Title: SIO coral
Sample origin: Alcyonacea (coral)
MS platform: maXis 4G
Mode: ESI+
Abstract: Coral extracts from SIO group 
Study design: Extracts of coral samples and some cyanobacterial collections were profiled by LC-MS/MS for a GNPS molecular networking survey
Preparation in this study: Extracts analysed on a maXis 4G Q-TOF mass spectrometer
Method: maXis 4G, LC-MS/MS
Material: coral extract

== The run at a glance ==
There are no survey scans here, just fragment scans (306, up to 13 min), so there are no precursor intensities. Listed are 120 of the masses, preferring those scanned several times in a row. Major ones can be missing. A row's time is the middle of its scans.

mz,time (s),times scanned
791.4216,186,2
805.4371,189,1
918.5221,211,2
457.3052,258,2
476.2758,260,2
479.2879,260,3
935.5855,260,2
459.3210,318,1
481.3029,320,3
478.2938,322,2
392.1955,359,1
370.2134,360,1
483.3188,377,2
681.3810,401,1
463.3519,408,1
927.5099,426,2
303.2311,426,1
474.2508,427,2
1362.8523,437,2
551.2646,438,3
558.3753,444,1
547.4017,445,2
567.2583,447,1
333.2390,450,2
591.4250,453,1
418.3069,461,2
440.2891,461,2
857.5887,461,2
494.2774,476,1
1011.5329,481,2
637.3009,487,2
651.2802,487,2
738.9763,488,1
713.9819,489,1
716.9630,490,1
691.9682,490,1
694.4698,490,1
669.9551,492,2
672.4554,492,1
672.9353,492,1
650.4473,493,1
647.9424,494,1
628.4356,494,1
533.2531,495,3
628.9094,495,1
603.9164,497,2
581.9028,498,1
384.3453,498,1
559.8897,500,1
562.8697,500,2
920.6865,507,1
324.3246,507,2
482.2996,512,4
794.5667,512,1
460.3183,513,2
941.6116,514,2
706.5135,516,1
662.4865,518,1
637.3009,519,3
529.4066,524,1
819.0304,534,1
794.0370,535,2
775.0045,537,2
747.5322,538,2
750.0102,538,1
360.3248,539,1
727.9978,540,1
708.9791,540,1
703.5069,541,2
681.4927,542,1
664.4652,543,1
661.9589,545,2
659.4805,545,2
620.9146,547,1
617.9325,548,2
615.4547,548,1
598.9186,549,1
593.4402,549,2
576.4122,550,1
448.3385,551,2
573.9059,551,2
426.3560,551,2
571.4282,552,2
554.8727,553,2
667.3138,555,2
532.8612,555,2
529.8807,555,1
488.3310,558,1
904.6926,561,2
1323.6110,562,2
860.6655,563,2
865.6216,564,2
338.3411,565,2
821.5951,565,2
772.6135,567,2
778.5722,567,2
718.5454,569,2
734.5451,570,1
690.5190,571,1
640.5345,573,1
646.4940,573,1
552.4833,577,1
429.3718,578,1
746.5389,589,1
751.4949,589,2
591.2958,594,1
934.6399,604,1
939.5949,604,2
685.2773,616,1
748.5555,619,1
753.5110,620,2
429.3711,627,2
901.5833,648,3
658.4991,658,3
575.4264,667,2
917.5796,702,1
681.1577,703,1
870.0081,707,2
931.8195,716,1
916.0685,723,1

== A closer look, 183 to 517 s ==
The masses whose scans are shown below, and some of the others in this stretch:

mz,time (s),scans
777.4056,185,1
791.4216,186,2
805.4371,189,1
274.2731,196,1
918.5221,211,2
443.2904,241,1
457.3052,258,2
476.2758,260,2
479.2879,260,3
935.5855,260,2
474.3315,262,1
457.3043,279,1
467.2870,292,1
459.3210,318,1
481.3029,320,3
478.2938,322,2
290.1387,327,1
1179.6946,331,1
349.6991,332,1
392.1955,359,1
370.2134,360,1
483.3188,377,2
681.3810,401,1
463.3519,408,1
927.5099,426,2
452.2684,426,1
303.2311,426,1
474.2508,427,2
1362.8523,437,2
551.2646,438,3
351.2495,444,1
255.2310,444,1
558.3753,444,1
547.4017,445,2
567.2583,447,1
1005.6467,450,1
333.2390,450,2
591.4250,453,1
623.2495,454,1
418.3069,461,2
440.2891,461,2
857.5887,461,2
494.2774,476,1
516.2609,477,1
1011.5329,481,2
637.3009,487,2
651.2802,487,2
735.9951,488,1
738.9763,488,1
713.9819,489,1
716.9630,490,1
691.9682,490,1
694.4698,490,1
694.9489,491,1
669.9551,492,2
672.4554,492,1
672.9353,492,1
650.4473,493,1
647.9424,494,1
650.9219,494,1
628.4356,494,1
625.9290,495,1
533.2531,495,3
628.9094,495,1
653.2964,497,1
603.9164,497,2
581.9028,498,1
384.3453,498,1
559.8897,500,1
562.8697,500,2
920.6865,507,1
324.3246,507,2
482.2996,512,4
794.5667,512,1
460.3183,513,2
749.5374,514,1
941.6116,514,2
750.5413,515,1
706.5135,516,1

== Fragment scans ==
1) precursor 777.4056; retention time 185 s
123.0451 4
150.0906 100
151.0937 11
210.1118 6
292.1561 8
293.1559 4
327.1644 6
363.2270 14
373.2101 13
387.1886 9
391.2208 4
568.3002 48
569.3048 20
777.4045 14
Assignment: Ion formula probably C43H53N8O6+.
Peaks: 150.0906 = C9H12NO+ | 210.1118 = C11H16NO3+ | 293.1559 = C9H21N6O5+ | 327.1644 = C14H23N4O5+ | 568.3002 = C32H38N7O3+ | 777.4045 = C43H53N8O6+ (precursor)

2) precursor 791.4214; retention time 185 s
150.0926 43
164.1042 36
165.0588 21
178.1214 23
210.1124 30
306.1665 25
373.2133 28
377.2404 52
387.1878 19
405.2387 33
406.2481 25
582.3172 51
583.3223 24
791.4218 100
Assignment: Likely formula C43H58N4O10 ([M+H]+, ion C43H59N4O10+).
Peaks: 178.1214 = C11H16NO+ | 210.1124 = C11H16NO3+ | 377.2404 = C21H33N2O4+ | 405.2387 = C22H33N2O5+ | 406.2481 = C25H32N3O2+ | 791.4218 = C43H59N4O10+ (precursor)

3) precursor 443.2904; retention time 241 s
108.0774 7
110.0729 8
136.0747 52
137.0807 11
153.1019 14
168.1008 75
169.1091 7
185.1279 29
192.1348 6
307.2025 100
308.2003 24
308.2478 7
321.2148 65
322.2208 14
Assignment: Ion formula probably C26H39N2O4+.
Peaks: 136.0747 = C8H10NO+ | 153.1019 = C8H13N2O+ | 168.1008 = C9H14NO2+ | 185.1279 = C9H17N2O2+ | 308.2003 = C21H26NO+ | 321.2148 = C18H29N2O3+
Structure candidates for C26H38N2O4 [M+H]+, most likely first: alnespirone, CCCN(CCCCN1C(=O)CC2(CCCC2)CC1=O)C1COc2cccc(OC)c2C1 16% | C#CCCCCCC(=O)N1C(OC)=CC(=O)C1CCCCNC(=O)C(C)CCCCC#C 3% | not listed 81%

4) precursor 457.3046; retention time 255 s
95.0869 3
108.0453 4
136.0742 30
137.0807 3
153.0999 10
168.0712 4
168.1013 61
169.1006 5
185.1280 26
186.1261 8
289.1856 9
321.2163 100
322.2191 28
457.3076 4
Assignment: Likely formula C27H40N2O4 ([M+H]+, ion C27H41N2O4+). Class: Carboxylic acids and derivatives.
Peaks: 168.1013 = C9H14NO2+ | 169.1006 = C13H13+ | 185.1280 = C9H17N2O2+ | 321.2163 = C18H29N2O3+ | 457.3076 = C27H41N2O4+ (precursor)
Structure candidates for C27H40N2O4 [M+H]+, most likely first: Doscadenamide A, C#CCCCCC(C)C(=O)NCCCCC1C(OC)=CC(=O)N1C(=O)C(C)CCCCC#C 50% | C#CCCCCC(C)C(=O)NCCCCC1C(=O)C=C(OC)N1C(=O)C(C)CCCCC#C 6% | not listed 44%

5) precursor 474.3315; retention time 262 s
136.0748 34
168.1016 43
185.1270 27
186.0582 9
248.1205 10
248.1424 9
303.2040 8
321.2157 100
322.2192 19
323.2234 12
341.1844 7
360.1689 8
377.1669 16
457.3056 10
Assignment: Appears at about the same time as scan 4, and together they fit one molecule, C27H40N2O4, as [M+H]+ there and [M+NH4]+ here. [M+NH4]+ of C27H40N2O4, probably Doscadenamide A, C#CCCCCC(C)C(=O)NCCCCC1C(OC)=CC(=O)N1C(=O)C(C)CCCCC#C.
Peaks: 136.0748 = C8H10NO+ | 168.1016 = C9H14NO2+ | 185.1270 = C9H17N2O2+ | 248.1424 = C18H18N+ | 321.2157 = C18H29N2O3+ | 323.2234 = C22H29NO+• | 457.3056 = C27H41N2O4+ loss of NH3
Structure candidates for C27H40N2O4 [M+NH4]+, most likely first: Doscadenamide A, C#CCCCCC(C)C(=O)NCCCCC1C(OC)=CC(=O)N1C(=O)C(C)CCCCC#C 70% | not listed 30%

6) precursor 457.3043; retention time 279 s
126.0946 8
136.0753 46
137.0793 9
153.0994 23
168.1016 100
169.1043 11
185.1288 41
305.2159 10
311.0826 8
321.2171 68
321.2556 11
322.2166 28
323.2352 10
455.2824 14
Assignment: Likely formula C27H40N2O4 ([M+H]+, ion C27H41N2O4+). Class: Carboxylic acids and derivatives.
Peaks: 136.0753 = C8H10NO+ | 168.1016 = C9H14NO2+ | 185.1288 = C9H17N2O2+ | 321.2171 = C18H29N2O3+ | 321.2556 = C24H33+ | 322.2166 = C22H28NO+ | 323.2352 = C23H31O+
Structure candidates for C27H40N2O4 [M+H]+, most likely first: Doscadenamide A, C#CCCCCC(C)C(=O)NCCCCC1C(OC)=CC(=O)N1C(=O)C(C)CCCCC#C 50% | C#CCCCCC(C)C(=O)NCCCCC1C(=O)C=C(OC)N1C(=O)C(C)CCCCC#C 6% | not listed 44%

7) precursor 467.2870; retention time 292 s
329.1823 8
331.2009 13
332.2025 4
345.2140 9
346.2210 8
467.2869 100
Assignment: Ion formula probably C26H40N2NaO4+.
Peaks: 329.1823 = C17H26N2NaO3+ | 345.2140 = C18H30N2NaO3+ | 346.2210 = C18H31N2NaO3+• | 467.2869 = C26H40N2NaO4+ (precursor)

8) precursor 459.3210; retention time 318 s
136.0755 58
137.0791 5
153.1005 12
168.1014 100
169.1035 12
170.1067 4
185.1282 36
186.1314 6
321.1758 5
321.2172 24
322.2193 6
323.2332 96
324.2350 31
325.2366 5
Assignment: Likely formula C27H42N2O4 ([M+H]+, ion C27H43N2O4+). Class: Carboxylic acids and derivatives.
Peaks: 136.0755 = C8H10NO+ | 168.1014 = C9H14NO2+ | 185.1282 = C9H17N2O2+ | 321.2172 = C18H29N2O3+ | 323.2332 = C18H31N2O3+
Structure candidates for C27H42N2O4 [M+H]+, most likely first: C#CCCCCC(C)C(=O)NCCCCC1C(OC)=CC(=O)N1C(=O)C(C)CCCCC=C 45% | not listed 55%

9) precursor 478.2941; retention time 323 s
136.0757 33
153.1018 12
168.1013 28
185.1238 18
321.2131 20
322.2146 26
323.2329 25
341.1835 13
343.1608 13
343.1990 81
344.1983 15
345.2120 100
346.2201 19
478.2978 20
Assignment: Low-mass fragments fit 153.1018 C8H13N2O+, 136.0757 C8H10NO+. Often a marker: 136.0757 (tyrosine immonium); isomers are possible. No formula scored well. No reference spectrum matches.

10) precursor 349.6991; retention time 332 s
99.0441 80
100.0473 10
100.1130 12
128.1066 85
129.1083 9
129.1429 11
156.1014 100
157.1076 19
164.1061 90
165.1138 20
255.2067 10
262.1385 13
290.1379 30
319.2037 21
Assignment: Low-mass fragments fit 128.1066 C7H14NO+, 99.0441 C5H7O2+. No formula scored well. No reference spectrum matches.

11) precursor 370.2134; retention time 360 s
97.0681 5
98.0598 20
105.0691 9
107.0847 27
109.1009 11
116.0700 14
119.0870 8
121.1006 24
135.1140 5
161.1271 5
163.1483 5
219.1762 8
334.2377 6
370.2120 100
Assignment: Losses from the precursor: HCl to 334.2377. Low-mass fragments fit 163.1483 C12H19+, 121.1006 C9H13+, 116.0700 C5H10NO2+, 109.1009 C8H13+, 107.0847 C8H11+, 105.0691 C8H9+, 98.0598 C5H8NO+. No formula scored well. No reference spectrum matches.

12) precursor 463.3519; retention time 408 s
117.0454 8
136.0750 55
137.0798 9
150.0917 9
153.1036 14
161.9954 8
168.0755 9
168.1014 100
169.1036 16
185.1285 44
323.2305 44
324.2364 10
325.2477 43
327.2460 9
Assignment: Tentatively the lipid FA 18:1 amide of tyrosine (C27H43NO4, [M+NH4]+).
Peaks: 136.0750 = C8H10NO+ | 150.0917 = C9H12NO+ | 168.1014 = C9H14NO2+ | 185.1285 = C9H17N2O2+ | 323.2305 = C18H31N2O3+ | 325.2477 = C18H33N2O3+

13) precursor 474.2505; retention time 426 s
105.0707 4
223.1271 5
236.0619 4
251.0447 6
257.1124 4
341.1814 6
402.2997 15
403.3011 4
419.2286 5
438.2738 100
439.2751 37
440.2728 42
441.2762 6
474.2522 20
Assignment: Likely formula C23H43Cl2NO3 ([M+Na]+, ion C23H43Cl2NNaO3+). Class: Fatty Acyls. This ion alone may not settle the call.
Peaks: 438.2738 = C23H42ClNNaO3+ loss of HCl | 474.2522 = C23H43Cl2NNaO3+ (precursor)

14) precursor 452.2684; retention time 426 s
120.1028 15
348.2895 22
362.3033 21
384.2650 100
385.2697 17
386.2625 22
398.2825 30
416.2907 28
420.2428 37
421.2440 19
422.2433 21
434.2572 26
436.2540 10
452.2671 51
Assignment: Comes out with scan 13, and the two masses fit one molecule, C23H43Cl2NO3, as [M+Na]+ there and [M+H]+ here. That would make the ion C23H44Cl2NO3+.
Peaks: 384.2650 = C22H39ClNO2+ | 398.2825 = C23H41ClNO2+ | 416.2907 = C23H43ClNO3+ loss of HCl | 420.2428 = C22H40Cl2NO2+ loss of CH4O | 434.2572 = C23H42Cl2NO2+ loss of H2O | 452.2671 = C23H44Cl2NO3+ (precursor)
Structure candidates for C23H43Cl2NO3 [M+H]+, most likely first: COCC(CO)N(C)C(=O)CCC=CCCCCC(Cl)CCCCCCCCCl 18% | not listed 82%

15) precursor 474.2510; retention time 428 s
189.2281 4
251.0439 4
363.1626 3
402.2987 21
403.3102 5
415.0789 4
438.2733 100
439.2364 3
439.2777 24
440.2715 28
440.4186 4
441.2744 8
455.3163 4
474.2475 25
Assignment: Likely formula C23H43Cl2NO3 ([M+Na]+, ion C23H43Cl2NNaO3+). Class: Fatty Acyls. This ion alone may not settle the call.
Peaks: 438.2733 = C23H42ClNNaO3+ loss of HCl | 474.2475 = C23H43Cl2NNaO3+ (precursor)

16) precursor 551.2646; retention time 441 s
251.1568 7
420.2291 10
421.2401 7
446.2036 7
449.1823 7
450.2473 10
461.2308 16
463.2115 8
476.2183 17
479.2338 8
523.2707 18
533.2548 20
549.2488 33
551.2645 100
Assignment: Losses from the precursor: H2O to 533.2548, CO to 523.2707. No formula scored well. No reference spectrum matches.

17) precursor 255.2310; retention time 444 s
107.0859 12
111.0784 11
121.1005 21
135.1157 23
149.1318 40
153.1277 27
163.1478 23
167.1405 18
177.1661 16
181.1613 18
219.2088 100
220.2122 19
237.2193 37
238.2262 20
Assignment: The ion is C16H31O2+.
Peaks: 107.0859 = C8H11+ | 121.1005 = C9H13+ | 135.1157 = C10H15+ | 153.1277 = C10H17O+ | 219.2088 = C16H27+ loss of 2 H2O | 237.2193 = C16H29O+ loss of H2O

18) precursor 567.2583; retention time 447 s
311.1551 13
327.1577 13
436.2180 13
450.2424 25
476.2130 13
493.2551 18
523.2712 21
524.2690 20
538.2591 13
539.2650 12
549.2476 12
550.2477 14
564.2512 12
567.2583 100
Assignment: Likely formula C33H34N4O5 ([M+H]+, ion C33H35N4O5+). Class: Tetrapyrroles and derivatives. A better scan would help confirm this.
Peaks: 450.2424 = C31H32NO2+ | 523.2712 = C32H35N4O3+ loss of CO2 | 539.2650 = C32H35N4O4+ loss of CO | 549.2476 = C33H33N4O4+ loss of H2O

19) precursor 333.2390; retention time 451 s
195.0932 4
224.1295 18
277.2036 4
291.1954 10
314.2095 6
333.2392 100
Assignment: Ion formula probably C19H34NaO3+.

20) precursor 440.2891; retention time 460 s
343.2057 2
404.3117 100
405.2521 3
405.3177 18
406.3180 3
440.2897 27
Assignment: Likely formula C23H44ClNO3 ([M+Na]+, ion C23H44ClNNaO3+).
Peaks: 404.3117 = C23H43NNaO3+ loss of HCl | 440.2897 = C23H44ClNNaO3+ (precursor)
Structure candidates for C23H44ClNO3 [M+Na]+, most likely first: Columbamide H, CCCCCCCCC(Cl)CCCCC=CCCC(=O)N(C)C(CO)COC 26% | methyl 3-chloro-2-hydroxyiminodocosanoate, CCCCCCCCCCCCCCCCCCCC(Cl)C(=NO)C(=O)OC 4% | not listed 70%

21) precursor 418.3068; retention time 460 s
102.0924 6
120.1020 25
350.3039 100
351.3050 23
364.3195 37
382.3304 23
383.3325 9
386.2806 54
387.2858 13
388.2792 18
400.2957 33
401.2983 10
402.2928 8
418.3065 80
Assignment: Comes out with scan 20, and the two masses fit one molecule, C23H44ClNO3, as [M+Na]+ there and [M+H]+ here. So this ion is probably C23H45ClNO3+.
Peaks: 120.1020 = C5H14NO2+ | 350.3039 = C22H40NO2+ | 364.3195 = C23H42NO2+ | 382.3304 = C23H44NO3+ loss of HCl | 386.2806 = C22H41ClNO2+ loss of CH4O | 400.2957 = C23H43ClNO2+ loss of H2O | 418.3065 = C23H45ClNO3+ (precursor)
Structure candidates for C23H44ClNO3 [M+H]+, most likely first: Columbamide H, CCCCCCCCC(Cl)CCCCC=CCCC(=O)N(C)C(CO)COC 10% | not listed 90%

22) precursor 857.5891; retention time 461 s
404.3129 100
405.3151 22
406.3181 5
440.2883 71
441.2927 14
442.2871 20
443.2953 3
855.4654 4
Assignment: Comes out with scan 20, and together they fit one molecule, C23H44ClNO3, as [M+Na]+ there and [2M+Na]+ here. The ion is then C46H88Cl2N2NaO6+.
Peaks: 440.2883 = C23H44ClNNaO3+ | 442.2871 = C28H41ClNO+

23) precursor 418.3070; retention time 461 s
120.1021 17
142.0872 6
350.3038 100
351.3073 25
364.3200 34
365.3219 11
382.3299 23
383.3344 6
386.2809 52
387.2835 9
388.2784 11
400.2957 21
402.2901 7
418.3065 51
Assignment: Appears at about the same time as scan 20, and the two masses fit one molecule, C23H44ClNO3, as [M+Na]+ there and [M+H]+ here. So this ion is probably C23H45ClNO3+.
Peaks: 120.1021 = C5H14NO2+ | 350.3038 = C22H40NO2+ | 364.3200 = C23H42NO2+ | 382.3299 = C23H44NO3+ loss of HCl | 386.2809 = C22H41ClNO2+ loss of CH4O | 400.2957 = C23H43ClNO2+ loss of H2O | 418.3065 = C23H45ClNO3+ (precursor)

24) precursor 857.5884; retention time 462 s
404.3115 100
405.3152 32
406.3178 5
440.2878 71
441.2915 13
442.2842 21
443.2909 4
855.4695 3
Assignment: Appears at about the same time as scan 20, and the two masses fit one molecule, C23H44ClNO3, as [M+Na]+ there and [2M+Na]+ here. So this ion is probably C46H88Cl2N2NaO6+.
Peaks: 404.3115 = C23H43NNaO3+ | 440.2878 = C23H44ClNNaO3+

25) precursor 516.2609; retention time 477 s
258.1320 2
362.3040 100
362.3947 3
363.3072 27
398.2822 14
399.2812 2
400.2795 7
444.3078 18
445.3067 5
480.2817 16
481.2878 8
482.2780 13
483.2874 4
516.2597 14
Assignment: Likely formula C25H45Cl2NO4 ([M+Na]+, ion C25H45Cl2NNaO4+). Class: Fatty Acyls.
Peaks: 362.3040 = C23H40NO2+ | 398.2822 = C23H41ClNO2+ | 480.2817 = C25H44ClNNaO4+ loss of HCl | 516.2597 = C25H45Cl2NNaO4+ (precursor)
Structure candidates for C25H45Cl2NO4 [M+Na]+, most likely first: Columbamide F, COCC(COC(C)=O)N(C)C(=O)CCC=CCCCCC(Cl)CCCCCCCCCl 43% | not listed 57%

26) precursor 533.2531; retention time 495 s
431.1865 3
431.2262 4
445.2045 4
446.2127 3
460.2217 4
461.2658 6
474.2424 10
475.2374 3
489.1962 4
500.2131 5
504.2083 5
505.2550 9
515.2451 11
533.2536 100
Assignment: Ion formula probably C33H33N4O3+. A better scan would help confirm this.

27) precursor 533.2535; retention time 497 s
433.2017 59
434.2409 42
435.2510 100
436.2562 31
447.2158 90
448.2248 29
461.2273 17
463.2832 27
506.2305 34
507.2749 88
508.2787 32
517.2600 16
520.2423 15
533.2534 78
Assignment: Likely formula C33H32N4O3 ([M+H]+, ion C33H33N4O3+). A better scan would help confirm this.
Peaks: 433.2017 = C28H25N4O+ | 435.2510 = C29H31N4+ loss of C4H2O3 | 447.2158 = C29H27N4O+ loss of C4H6O2 | 448.2248 = C31H30NO2+ loss of C2H3N3O | 506.2305 = C31H30N4O3+• | 533.2534 = C33H33N4O3+ (precursor)

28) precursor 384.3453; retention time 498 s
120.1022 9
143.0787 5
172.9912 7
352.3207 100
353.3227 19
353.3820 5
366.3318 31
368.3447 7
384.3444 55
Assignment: Tentatively Serinolamide A, CCCCCCCCCCCCCC=CCCC(=O)N(C)C(CO)COC or a related isomer (C23H45NO3, [M+H]+).
Peaks: 120.1022 = C5H14NO2+ | 352.3207 = C22H42NO2+ loss of CH4O | 384.3444 = C23H46NO3+ (precursor)

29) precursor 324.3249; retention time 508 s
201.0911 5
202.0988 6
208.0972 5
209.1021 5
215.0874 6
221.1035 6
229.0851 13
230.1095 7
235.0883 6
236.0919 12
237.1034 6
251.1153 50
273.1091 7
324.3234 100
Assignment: Ion formula probably C21H42NO+. A better scan would help confirm this.

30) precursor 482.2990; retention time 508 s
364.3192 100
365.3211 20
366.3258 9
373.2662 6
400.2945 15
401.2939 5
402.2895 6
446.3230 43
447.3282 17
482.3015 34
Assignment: Likely formula C25H46ClNO4 ([M+Na]+, ion C25H46ClNNaO4+).
Peaks: 402.2895 = C24H42ClNNa+ loss of CH4O4 | 446.3230 = C25H45NNaO4+ loss of HCl | 482.3015 = C25H46ClNNaO4+ (precursor)
Structure candidates for C25H46ClNO4 [M+Na]+, most likely first: CCCCCCCCC(Cl)CCCCC=CCCC(=O)N(C)C(COC)COC(C)=O (in silico) 16% | CCCCCCC(Cl)CCCCCCC=CCCC(=O)N(C)C(COC)COC(C)=O (in silico) 3% | not listed 81%

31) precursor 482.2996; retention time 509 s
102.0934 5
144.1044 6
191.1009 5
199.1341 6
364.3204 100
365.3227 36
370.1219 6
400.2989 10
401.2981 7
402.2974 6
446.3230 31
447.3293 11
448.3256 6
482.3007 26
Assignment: Likely formula C25H46ClNO4 ([M+Na]+, ion C25H46ClNNaO4+).
Peaks: 364.3204 = C23H42NO2+ | 402.2974 = C23H41NNaO3+ loss of C2H5ClO | 446.3230 = C25H45NNaO4+ loss of HCl | 482.3007 = C25H46ClNNaO4+ (precursor)
Structure candidates for C25H46ClNO4 [M+Na]+, most likely first: CCCCCCCCC(Cl)CCCCC=CCCC(=O)N(C)C(COC)COC(C)=O (in silico) 16% | CCCCCCC(Cl)CCCCCCC=CCCC(=O)N(C)C(COC)COC(C)=O (in silico) 3% | not listed 81%

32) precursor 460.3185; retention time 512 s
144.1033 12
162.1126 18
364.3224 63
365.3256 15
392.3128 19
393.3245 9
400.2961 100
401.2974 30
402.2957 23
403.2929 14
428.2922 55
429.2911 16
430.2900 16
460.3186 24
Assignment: Appears at about the same time as scan 30, and the two masses fit one molecule, C25H46ClNO4, as [M+Na]+ there and [M+H]+ here. So this ion is probably C25H47ClNO4+.
Peaks: 162.1126 = C7H16NO3+ | 392.3128 = C24H42NO3+ | 400.2961 = C23H43ClNO2+ loss of C2H4O2 | 428.2922 = C24H43ClNO3+ loss of CH4O | 460.3186 = C25H47ClNO4+ (precursor)
Structure candidates for C25H46ClNO4 [M+H]+, most likely first: CCCCCCCCC(Cl)CCCCC=CCCC(=O)N(C)C(COC)COC(C)=O (in silico) 9% | CCCCCCCC(Cl)CCCCC=CCCCC(=O)N(C)C(COC)COC(C)=O (in silico) 3% | not listed 88%

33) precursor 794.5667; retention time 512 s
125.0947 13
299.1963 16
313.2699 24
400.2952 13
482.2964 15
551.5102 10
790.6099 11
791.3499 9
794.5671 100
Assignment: Ion formula probably C45H81NO8P+. Class: Glycerophospholipids.
Peaks: 125.0947 = C8H13O+ | 299.1963 = C13H32O5P+ | 400.2952 = C22H43NO3P+ | 794.5671 = C45H81NO8P+ (precursor)
Structure candidates for C45H80NO8P [M+H]+, most likely first: CCC=CCC=CCC=CCC=CCC=CCCCCCCCC(=O)NCCOP(=O)(O)OCC(O)COC(=O)CCCCCCCCCCCCCCC 27% | not listed 73%

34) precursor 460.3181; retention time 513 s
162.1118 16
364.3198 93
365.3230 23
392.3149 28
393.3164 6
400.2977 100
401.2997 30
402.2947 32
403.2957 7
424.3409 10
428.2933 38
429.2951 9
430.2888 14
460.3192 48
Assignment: Elutes with scan 30, and together they fit one molecule, C25H46ClNO4, as [M+Na]+ there and [M+H]+ here. The ion is then C25H47ClNO4+.
Peaks: 162.1118 = C7H16NO3+ | 364.3198 = C23H42NO2+ loss of C2H5ClO2 | 392.3149 = C24H42NO3+ | 400.2977 = C23H43ClNO2+ loss of C2H4O2 | 424.3409 = C25H46NO4+ loss of HCl | 428.2933 = C24H43ClNO3+ loss of CH4O | 460.3192 = C25H47ClNO4+ (precursor)
Structure candidates for C25H46ClNO4 [M+H]+, most likely first: CCCCCCCCC(Cl)CCCCC=CCCC(=O)N(C)C(COC)COC(C)=O (in silico) 9% | CCCCCCCC(Cl)CCCCC=CCCCC(=O)N(C)C(COC)COC(C)=O (in silico) 3% | not listed 88%

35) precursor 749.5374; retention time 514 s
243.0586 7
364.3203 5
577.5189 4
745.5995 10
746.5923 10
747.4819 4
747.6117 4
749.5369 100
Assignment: The ion is C38H78NaO12+. This ion alone may not settle the call.

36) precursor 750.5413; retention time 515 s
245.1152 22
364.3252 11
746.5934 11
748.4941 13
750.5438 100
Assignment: Likely the lipid PE 38:4 (C43H78NO8P, [M+H-H2O]+).

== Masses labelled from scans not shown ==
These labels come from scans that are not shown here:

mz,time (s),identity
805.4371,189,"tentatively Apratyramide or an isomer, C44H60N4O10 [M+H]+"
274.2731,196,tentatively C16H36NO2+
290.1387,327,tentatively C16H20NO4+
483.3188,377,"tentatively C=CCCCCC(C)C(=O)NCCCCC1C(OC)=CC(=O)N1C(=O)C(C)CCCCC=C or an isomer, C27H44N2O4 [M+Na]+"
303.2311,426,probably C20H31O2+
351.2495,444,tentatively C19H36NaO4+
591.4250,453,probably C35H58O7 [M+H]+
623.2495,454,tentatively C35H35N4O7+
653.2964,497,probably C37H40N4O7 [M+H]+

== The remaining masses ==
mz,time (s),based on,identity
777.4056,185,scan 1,tentatively C43H53N8O6+
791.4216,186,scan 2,probably C43H58N4O10 [M+H]+
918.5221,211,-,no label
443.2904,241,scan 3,tentatively C26H39N2O4+
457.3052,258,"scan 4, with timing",probably [M+H]+ of the molecule that gives 474.3315 (likely Doscadenamide A)
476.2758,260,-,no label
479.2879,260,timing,probably [M+Na]+ of the molecule that gives 474.3315 (likely Doscadenamide A)
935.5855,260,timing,probably [2M+Na]+ of the molecule that gives 474.3315 (likely Doscadenamide A)
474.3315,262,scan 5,"likely Doscadenamide A, C27H40N2O4 [M+NH4]+"
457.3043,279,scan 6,probably C27H40N2O4 [M+H]+
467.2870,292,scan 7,tentatively C26H40N2NaO4+
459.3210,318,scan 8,probably C27H42N2O4 [M+H]+
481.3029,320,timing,probably [M+Na]+ of the molecule that gives 459.3210 (C27H42N2O4)
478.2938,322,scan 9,no label
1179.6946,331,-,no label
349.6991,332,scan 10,no label
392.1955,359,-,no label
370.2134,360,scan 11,no label
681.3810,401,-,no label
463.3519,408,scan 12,"tentatively FA 18:1 amide of tyrosine, C27H43NO4 [M+NH4]+"
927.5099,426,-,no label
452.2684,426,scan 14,probably C23H43Cl2NO3 [M+H]+
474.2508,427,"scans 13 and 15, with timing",probably [M+Na]+ of the molecule that gives 452.2684 (C23H43Cl2NO3)
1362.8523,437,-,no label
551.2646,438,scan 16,no label
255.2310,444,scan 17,C16H31O2+
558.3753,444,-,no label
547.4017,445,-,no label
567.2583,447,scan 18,probably C33H34N4O5 [M+H]+
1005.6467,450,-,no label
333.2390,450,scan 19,tentatively C19H34NaO3+
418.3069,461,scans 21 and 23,probably C23H44ClNO3 [M+H]+
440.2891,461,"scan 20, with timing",probably [M+Na]+ of the molecule that gives 418.3069 (C23H44ClNO3)
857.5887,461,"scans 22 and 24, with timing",probably [2M+Na]+ of the molecule that gives 418.3069 (C23H44ClNO3)
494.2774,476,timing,probably [M+H]+ of the molecule that gives 516.2609 (C25H45Cl2NO4)
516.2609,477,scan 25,probably C25H45Cl2NO4 [M+Na]+
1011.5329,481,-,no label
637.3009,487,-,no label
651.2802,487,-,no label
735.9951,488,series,"likely a PEG-type polymer or detergent, in a series 44.026 Da apart in neutral mass"
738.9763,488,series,"likely a PEG-type polymer or detergent, in a series 44.026 Da apart in neutral mass"
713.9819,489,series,"likely a PEG-type polymer or detergent, in a series 44.026 Da apart in neutral mass"
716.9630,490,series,"likely a PEG-type polymer or detergent, in a series 44.026 Da apart in neutral mass"
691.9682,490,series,"likely a PEG-type polymer or detergent, in a series 44.026 Da apart in neutral mass"
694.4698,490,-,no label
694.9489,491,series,"likely a PEG-type polymer or detergent, in a series 44.026 Da apart in neutral mass"
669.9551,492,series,"likely a PEG-type polymer or detergent, in a series 44.026 Da apart in neutral mass"
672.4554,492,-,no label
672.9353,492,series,"likely a PEG-type polymer or detergent, in a series 44.026 Da apart in neutral mass"
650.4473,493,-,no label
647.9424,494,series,"likely a PEG-type polymer or detergent, in a series 44.026 Da apart in neutral mass"
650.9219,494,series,"likely a PEG-type polymer or detergent, in a series 44.026 Da apart in neutral mass"
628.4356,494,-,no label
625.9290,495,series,"likely a PEG-type polymer or detergent, in a series 44.026 Da apart in neutral mass"
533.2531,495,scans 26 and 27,probably C33H32N4O3 [M+H]+
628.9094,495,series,"likely a PEG-type polymer or detergent, in a series 44.026 Da apart in neutral mass"
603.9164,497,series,"likely a PEG-type polymer or detergent, in a series 44.026 Da apart in neutral mass"
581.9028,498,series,"likely a PEG-type polymer or detergent, in a series 44.026 Da apart in neutral mass"
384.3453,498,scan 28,"tentatively Serinolamide A or an isomer, C23H45NO3 [M+H]+"
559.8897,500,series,"likely a PEG-type polymer or detergent, in a series 44.026 Da apart in neutral mass"
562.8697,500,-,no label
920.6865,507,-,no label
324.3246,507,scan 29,tentatively C21H42NO+
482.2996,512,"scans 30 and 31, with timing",probably [M+Na]+ of the molecule that gives 460.3183 (C25H46ClNO4)
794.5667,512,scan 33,tentatively C45H81NO8P+
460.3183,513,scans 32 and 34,probably C25H46ClNO4 [M+H]+
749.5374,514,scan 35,probably C38H78NaO12+
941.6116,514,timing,probably [2M+Na]+ of the molecule that gives 460.3183 (C25H46ClNO4)
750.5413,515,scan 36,"likely PE 38:4, C43H78NO8P [M+H-H2O]+"
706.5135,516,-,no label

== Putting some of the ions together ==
- At 262 s, 4 masses probably come from one molecule, likely Doscadenamide A (C27H40N2O4): 474.3315 [M+NH4]+, 457.3052 [M+H]+, 479.2879 [M+Na]+ and 935.5855 [2M+Na]+.
- At 318 s, 2 masses probably come from one molecule, C27H42N2O4: 459.3210 [M+H]+ and 481.3029 [M+Na]+.
- At 426 s, 2 masses probably come from one molecule, C23H43Cl2NO3: 452.2684 [M+H]+ and 474.2508 [M+Na]+.
- At 461 s, 3 masses probably come from one molecule, C23H44ClNO3: 418.3069 [M+H]+, 440.2891 [M+Na]+ and 857.5887 [2M+Na]+.
- At 477 s, 2 masses probably come from one molecule, C25H45Cl2NO4: 516.2609 [M+Na]+ and 494.2774 [M+H]+.
- At 513 s, 3 masses probably come from one molecule, C25H46ClNO4: 460.3183 [M+H]+, 482.2996 [M+Na]+ and 941.6116 [2M+Na]+.